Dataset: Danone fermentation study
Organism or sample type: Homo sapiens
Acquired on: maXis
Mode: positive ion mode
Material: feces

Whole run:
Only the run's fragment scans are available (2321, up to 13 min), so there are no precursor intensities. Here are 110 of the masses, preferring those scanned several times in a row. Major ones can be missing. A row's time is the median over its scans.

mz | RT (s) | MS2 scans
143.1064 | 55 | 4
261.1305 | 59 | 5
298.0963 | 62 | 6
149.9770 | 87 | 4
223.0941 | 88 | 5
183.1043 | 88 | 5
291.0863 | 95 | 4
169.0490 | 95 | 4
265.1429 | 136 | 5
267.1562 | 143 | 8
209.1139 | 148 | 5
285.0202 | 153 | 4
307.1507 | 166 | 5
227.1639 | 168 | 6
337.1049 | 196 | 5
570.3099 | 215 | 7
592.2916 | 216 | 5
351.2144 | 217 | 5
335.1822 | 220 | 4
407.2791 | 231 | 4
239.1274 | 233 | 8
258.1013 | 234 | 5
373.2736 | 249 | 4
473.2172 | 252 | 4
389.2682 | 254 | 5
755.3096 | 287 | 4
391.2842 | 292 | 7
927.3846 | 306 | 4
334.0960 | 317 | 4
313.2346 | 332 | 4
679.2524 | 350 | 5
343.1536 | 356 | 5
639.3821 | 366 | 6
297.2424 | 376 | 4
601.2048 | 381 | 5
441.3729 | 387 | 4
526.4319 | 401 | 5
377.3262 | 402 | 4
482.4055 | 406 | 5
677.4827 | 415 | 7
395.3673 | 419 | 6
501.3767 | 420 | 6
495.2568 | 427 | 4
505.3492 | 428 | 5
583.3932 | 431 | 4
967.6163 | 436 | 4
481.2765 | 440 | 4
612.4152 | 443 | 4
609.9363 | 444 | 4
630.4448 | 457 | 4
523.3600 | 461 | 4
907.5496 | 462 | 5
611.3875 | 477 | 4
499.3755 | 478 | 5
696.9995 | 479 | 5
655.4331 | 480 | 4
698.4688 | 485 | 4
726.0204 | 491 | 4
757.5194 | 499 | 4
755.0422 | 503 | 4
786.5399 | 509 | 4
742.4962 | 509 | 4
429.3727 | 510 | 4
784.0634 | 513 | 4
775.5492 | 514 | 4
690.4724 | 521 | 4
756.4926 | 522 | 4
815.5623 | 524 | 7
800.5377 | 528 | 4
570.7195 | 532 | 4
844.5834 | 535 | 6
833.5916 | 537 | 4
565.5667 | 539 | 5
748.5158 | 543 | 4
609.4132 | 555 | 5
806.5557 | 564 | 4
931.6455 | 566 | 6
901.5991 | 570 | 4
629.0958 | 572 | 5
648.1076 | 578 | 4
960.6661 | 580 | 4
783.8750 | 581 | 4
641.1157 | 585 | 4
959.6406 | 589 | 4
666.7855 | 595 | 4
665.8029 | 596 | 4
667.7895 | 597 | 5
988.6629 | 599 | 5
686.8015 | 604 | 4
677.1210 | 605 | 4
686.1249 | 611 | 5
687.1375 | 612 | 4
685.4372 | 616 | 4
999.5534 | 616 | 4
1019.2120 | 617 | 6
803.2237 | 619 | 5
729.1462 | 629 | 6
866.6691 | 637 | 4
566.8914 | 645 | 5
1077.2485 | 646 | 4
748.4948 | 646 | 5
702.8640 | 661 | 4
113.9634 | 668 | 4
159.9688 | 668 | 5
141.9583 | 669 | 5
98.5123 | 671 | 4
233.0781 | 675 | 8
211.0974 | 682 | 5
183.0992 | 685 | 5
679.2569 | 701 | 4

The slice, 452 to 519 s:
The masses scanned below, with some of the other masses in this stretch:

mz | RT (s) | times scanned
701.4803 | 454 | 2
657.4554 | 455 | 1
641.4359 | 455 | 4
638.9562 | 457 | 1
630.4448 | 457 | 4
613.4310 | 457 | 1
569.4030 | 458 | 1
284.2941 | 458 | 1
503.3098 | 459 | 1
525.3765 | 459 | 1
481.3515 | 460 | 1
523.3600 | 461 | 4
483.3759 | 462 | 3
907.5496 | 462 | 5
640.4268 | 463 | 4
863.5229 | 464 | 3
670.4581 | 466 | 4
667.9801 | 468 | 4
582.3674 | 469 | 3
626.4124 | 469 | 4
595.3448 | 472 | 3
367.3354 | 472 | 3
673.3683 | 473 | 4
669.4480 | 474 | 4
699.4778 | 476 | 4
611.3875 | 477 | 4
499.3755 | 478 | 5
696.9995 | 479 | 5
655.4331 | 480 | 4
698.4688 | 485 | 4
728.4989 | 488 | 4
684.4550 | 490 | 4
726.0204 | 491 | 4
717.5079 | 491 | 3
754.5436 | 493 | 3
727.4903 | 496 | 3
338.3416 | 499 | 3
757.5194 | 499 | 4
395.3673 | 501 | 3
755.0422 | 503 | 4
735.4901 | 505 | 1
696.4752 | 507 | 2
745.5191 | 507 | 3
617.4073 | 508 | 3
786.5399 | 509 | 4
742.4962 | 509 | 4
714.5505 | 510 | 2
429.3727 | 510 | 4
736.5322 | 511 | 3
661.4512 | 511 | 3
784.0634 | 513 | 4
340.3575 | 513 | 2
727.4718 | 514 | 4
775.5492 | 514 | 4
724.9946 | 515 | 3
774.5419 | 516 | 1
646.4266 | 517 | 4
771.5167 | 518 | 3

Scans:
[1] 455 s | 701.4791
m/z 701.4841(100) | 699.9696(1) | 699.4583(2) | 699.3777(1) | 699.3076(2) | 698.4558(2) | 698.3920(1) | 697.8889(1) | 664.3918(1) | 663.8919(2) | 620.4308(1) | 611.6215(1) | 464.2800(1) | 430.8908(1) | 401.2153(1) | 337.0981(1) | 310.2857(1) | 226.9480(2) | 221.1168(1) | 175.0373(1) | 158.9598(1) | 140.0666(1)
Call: Tentative composition C36H70NaO11+. A better scan would help confirm this.

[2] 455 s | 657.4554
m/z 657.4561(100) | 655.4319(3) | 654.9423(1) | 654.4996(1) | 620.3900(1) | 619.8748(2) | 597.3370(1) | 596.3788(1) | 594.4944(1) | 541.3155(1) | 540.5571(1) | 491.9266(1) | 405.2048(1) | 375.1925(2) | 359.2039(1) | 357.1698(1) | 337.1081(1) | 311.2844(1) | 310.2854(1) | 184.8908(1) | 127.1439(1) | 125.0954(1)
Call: Ion formula C34H66NaO10+; adduct and structure open. This ion alone may not settle the call.

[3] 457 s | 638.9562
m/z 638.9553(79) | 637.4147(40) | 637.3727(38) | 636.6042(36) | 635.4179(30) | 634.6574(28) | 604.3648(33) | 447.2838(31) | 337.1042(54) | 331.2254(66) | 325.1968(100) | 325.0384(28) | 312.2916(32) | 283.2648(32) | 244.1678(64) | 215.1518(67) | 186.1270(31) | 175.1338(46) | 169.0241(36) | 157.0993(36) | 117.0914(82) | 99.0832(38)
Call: Low-mass fragments fit 169.0241 C6H5N2O4+, 117.0914 C6H13O2+. No formula scored well. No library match.

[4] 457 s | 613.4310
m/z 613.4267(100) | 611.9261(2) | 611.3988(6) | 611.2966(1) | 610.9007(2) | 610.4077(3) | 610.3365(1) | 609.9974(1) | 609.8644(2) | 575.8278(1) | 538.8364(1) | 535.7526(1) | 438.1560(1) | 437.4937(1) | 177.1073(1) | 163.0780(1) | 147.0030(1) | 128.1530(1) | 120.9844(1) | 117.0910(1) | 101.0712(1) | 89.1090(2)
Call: Tentative composition C32H62NaO9+. This ion alone may not settle the call.

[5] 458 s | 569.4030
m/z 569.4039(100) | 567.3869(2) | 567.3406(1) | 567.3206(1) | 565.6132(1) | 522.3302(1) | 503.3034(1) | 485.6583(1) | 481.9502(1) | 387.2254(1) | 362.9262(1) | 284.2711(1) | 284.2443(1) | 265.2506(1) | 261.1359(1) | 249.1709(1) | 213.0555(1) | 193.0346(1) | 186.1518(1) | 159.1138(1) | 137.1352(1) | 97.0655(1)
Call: Tentative composition C30H58NaO8+. This ion alone may not settle the call.

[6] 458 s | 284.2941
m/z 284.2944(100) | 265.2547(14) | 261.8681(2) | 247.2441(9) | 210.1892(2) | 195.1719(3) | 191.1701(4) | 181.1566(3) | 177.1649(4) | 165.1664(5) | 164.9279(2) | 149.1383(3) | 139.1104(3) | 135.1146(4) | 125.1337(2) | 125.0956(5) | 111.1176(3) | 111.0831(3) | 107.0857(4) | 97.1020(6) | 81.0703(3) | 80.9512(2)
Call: Tentative composition C18H38NO+.

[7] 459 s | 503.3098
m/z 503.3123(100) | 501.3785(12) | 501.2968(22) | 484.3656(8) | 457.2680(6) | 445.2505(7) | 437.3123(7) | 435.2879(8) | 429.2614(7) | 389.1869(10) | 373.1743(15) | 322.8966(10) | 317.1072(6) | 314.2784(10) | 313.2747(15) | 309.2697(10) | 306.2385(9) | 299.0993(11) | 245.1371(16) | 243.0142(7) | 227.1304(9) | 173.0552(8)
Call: Mass differences fit C2H6O to 457.2680. Low-mass fragments fit 173.0552 C6H9N2O4+. No formula scored well. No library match.

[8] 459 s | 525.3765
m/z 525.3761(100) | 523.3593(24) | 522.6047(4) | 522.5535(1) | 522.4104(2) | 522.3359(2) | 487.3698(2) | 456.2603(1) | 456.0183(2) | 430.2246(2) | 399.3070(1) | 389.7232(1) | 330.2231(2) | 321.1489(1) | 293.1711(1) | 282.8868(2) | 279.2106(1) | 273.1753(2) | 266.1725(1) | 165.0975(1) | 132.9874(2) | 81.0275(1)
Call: Ion formula C28H54NaO7+; adduct and structure open. A better scan would help confirm this.

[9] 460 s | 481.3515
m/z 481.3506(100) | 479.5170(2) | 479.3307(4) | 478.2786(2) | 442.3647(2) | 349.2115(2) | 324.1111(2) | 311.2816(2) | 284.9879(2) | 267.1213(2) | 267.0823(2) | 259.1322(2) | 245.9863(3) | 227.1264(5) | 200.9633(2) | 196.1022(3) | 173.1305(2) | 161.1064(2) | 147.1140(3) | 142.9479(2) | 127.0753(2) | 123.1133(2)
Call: Low-mass fragments fit 161.1064 C10H13N2+, 127.0753 C7H11O2+. No formula scored well. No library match.

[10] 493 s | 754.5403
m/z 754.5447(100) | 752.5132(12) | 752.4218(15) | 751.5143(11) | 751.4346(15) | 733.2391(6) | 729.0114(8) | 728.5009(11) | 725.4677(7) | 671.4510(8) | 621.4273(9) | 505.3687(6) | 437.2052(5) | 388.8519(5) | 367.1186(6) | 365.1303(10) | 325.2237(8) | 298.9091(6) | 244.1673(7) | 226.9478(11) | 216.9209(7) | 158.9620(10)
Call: Tentative composition C40H77NNaO10+. This ion alone may not settle the call.

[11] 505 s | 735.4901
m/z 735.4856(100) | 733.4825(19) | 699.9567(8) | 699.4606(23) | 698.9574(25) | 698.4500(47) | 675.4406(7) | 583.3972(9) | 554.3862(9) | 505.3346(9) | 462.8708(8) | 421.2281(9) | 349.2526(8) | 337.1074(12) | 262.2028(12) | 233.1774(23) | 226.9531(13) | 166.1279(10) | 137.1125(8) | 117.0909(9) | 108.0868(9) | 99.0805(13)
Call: Low-mass fragments fit 117.0909 C6H13O2+, 99.0805 C6H11O+. No formula scored well. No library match.

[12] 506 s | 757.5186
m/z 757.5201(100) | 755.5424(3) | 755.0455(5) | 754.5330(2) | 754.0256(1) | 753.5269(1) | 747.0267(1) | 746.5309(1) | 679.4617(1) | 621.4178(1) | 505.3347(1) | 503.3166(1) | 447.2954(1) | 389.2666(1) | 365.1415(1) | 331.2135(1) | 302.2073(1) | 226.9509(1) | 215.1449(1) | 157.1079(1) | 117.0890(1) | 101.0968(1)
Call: Tentative composition C41H75NO9P+. What was isolated is the M+1 isotope of that ion.

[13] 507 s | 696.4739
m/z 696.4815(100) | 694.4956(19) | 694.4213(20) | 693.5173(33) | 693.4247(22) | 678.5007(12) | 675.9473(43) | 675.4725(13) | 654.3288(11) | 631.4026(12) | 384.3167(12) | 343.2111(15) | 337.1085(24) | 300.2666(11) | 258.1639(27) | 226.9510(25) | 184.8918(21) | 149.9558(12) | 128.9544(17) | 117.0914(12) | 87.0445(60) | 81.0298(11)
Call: Low-mass fragments fit 117.0914 C6H13O2+, 87.0445 C4H7O2+. No formula scored well. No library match.

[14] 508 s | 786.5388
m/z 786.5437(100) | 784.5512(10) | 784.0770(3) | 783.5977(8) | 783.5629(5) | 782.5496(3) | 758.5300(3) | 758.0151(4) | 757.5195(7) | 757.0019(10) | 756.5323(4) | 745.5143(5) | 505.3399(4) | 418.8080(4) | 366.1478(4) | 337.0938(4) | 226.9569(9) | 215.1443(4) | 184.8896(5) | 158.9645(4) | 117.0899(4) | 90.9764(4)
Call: Tentative composition C46H77NO7P+. A better scan would help confirm this.

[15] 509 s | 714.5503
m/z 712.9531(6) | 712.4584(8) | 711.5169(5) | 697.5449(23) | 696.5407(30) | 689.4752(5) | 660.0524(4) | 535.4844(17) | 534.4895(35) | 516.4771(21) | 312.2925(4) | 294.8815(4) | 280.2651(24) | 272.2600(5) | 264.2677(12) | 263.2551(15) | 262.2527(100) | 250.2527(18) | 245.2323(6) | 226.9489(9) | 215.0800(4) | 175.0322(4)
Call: A weak lead: HexCer 34:2;O3, C40H75NO9, [M+H]+. Estimated probability 0.58.
Fragment ions: m/z 697.5449 C40H75NO8+•; m/z 696.5407 C40H74NO8+; m/z 535.4844 C38H63O+; m/z 534.4895 C34H64NO3+; m/z 516.4771 C34H62NO2+; m/z 264.2677 C18H34N+; m/z 262.2527 C18H32N+; m/z 250.2527 C17H32N+

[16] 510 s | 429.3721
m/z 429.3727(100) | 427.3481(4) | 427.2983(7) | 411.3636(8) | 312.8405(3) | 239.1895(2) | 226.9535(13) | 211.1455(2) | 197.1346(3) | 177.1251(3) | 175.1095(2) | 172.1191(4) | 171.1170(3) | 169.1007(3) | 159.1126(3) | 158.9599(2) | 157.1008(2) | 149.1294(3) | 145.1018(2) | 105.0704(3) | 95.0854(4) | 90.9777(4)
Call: Tentative composition C29H49O2+.

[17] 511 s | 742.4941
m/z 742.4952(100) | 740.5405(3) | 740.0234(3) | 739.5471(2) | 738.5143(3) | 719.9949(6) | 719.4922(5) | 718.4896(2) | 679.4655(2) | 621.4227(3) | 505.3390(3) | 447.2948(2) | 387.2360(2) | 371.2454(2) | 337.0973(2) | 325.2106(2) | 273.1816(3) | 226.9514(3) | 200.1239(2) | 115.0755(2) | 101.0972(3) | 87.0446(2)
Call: Low-mass fragments fit 115.0755 C6H11O2+, 87.0446 C4H7O2+. No formula scored well. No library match.

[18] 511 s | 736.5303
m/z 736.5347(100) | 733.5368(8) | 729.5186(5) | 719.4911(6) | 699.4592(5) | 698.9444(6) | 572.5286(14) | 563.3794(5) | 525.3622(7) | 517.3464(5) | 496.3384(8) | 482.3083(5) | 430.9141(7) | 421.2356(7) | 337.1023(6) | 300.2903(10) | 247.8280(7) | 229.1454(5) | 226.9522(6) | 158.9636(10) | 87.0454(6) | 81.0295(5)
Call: Comes out with scan 15, and the two masses fit one molecule, C40H75NO9, as [M+H]+ there and [M+Na]+ here. The ion is then C40H75NNaO9+.

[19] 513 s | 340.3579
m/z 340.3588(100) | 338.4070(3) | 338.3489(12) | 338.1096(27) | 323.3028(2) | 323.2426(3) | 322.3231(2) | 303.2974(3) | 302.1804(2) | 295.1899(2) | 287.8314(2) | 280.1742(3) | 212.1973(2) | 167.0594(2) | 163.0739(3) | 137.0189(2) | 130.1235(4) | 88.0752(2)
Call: Tentative composition C22H46NO+. A better scan would help confirm this.

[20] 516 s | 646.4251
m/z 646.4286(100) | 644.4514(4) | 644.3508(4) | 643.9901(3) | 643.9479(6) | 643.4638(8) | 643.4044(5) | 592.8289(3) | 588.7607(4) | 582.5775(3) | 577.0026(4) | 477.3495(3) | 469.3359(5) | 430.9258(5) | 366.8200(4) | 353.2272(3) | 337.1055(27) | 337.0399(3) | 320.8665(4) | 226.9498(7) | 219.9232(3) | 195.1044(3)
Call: No formula scored well. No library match.

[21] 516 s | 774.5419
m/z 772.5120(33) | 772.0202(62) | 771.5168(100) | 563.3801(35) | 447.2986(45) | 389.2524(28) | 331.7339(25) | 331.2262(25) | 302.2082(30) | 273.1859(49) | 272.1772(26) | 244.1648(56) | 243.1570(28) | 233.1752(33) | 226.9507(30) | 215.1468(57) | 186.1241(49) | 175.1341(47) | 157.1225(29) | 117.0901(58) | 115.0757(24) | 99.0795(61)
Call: Low-mass fragments fit 157.1225 C9H17O2+, 115.0757 C6H11O2+. No formula scored well. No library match.

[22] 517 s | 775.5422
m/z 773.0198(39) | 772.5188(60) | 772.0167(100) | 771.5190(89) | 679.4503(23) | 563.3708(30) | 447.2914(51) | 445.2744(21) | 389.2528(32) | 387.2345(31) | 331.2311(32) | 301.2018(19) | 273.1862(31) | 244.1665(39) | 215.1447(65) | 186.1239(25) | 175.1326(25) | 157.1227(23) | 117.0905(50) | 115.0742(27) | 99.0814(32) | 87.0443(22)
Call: Low-mass fragments fit 157.1227 C9H17O2+, 87.0443 C4H7O2+. No formula scored well. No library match.

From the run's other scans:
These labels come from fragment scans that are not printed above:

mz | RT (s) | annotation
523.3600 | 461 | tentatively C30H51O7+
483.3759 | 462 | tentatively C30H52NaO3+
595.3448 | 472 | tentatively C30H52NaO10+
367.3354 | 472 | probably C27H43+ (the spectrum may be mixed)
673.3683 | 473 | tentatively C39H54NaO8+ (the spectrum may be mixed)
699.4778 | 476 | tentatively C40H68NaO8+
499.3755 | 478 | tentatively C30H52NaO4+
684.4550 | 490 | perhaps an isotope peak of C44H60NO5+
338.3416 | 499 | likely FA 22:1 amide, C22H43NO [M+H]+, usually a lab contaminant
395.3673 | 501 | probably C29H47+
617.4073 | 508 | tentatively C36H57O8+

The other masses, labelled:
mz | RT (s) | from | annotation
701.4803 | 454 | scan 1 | tentatively C36H70NaO11+, in a PEG-type series, so probably a contaminant
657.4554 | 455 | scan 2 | probably C34H66NaO10+, in a PEG-type series, so probably a contaminant
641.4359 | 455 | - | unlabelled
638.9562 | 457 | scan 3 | unlabelled
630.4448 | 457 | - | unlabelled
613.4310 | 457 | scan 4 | tentatively C32H62NaO9+, in a PEG-type series, so probably a contaminant
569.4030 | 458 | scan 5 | tentatively C30H58NaO8+, in a PEG-type series, so probably a contaminant
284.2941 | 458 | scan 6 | tentatively C18H38NO+
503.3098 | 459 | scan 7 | unlabelled
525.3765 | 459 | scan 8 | probably C28H54NaO7+, in a PEG-type series, so probably a contaminant
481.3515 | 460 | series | probably an ethoxylated polymer, one of a series 44.026 Da apart in neutral mass
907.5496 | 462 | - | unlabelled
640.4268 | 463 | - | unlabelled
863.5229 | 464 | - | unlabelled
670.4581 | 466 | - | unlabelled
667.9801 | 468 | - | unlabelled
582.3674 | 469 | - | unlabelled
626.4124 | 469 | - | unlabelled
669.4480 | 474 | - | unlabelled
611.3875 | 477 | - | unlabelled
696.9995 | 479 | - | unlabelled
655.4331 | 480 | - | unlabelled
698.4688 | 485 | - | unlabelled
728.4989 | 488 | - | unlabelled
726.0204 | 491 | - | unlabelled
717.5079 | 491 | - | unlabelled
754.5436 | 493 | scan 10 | tentatively C40H77NNaO10+
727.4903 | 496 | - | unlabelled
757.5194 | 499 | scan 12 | perhaps an isotope peak of C41H75NO9P+
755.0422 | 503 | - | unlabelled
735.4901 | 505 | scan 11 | unlabelled
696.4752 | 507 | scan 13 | unlabelled
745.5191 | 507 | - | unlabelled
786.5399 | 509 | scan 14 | tentatively C46H77NO7P+
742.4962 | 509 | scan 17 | unlabelled
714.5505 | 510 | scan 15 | tentatively HexCer 34:2;O3, C40H75NO9 [M+H]+
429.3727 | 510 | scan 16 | tentatively C29H49O2+
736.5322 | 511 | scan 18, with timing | probably [M+Na]+ of the molecule that gives 714.5505 (tentatively HexCer 34:2;O3)
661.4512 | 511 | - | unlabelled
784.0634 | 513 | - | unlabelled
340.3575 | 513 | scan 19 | tentatively C22H46NO+
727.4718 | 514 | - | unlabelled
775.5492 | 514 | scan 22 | unlabelled
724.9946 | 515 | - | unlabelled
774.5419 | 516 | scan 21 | unlabelled
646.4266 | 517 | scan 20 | unlabelled
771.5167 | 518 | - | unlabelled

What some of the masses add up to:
- At 510 s, 2 masses probably come from one molecule, tentatively HexCer 34:2;O3 (C40H75NO9): 714.5505 [M+H]+ and 736.5322 [M+Na]+.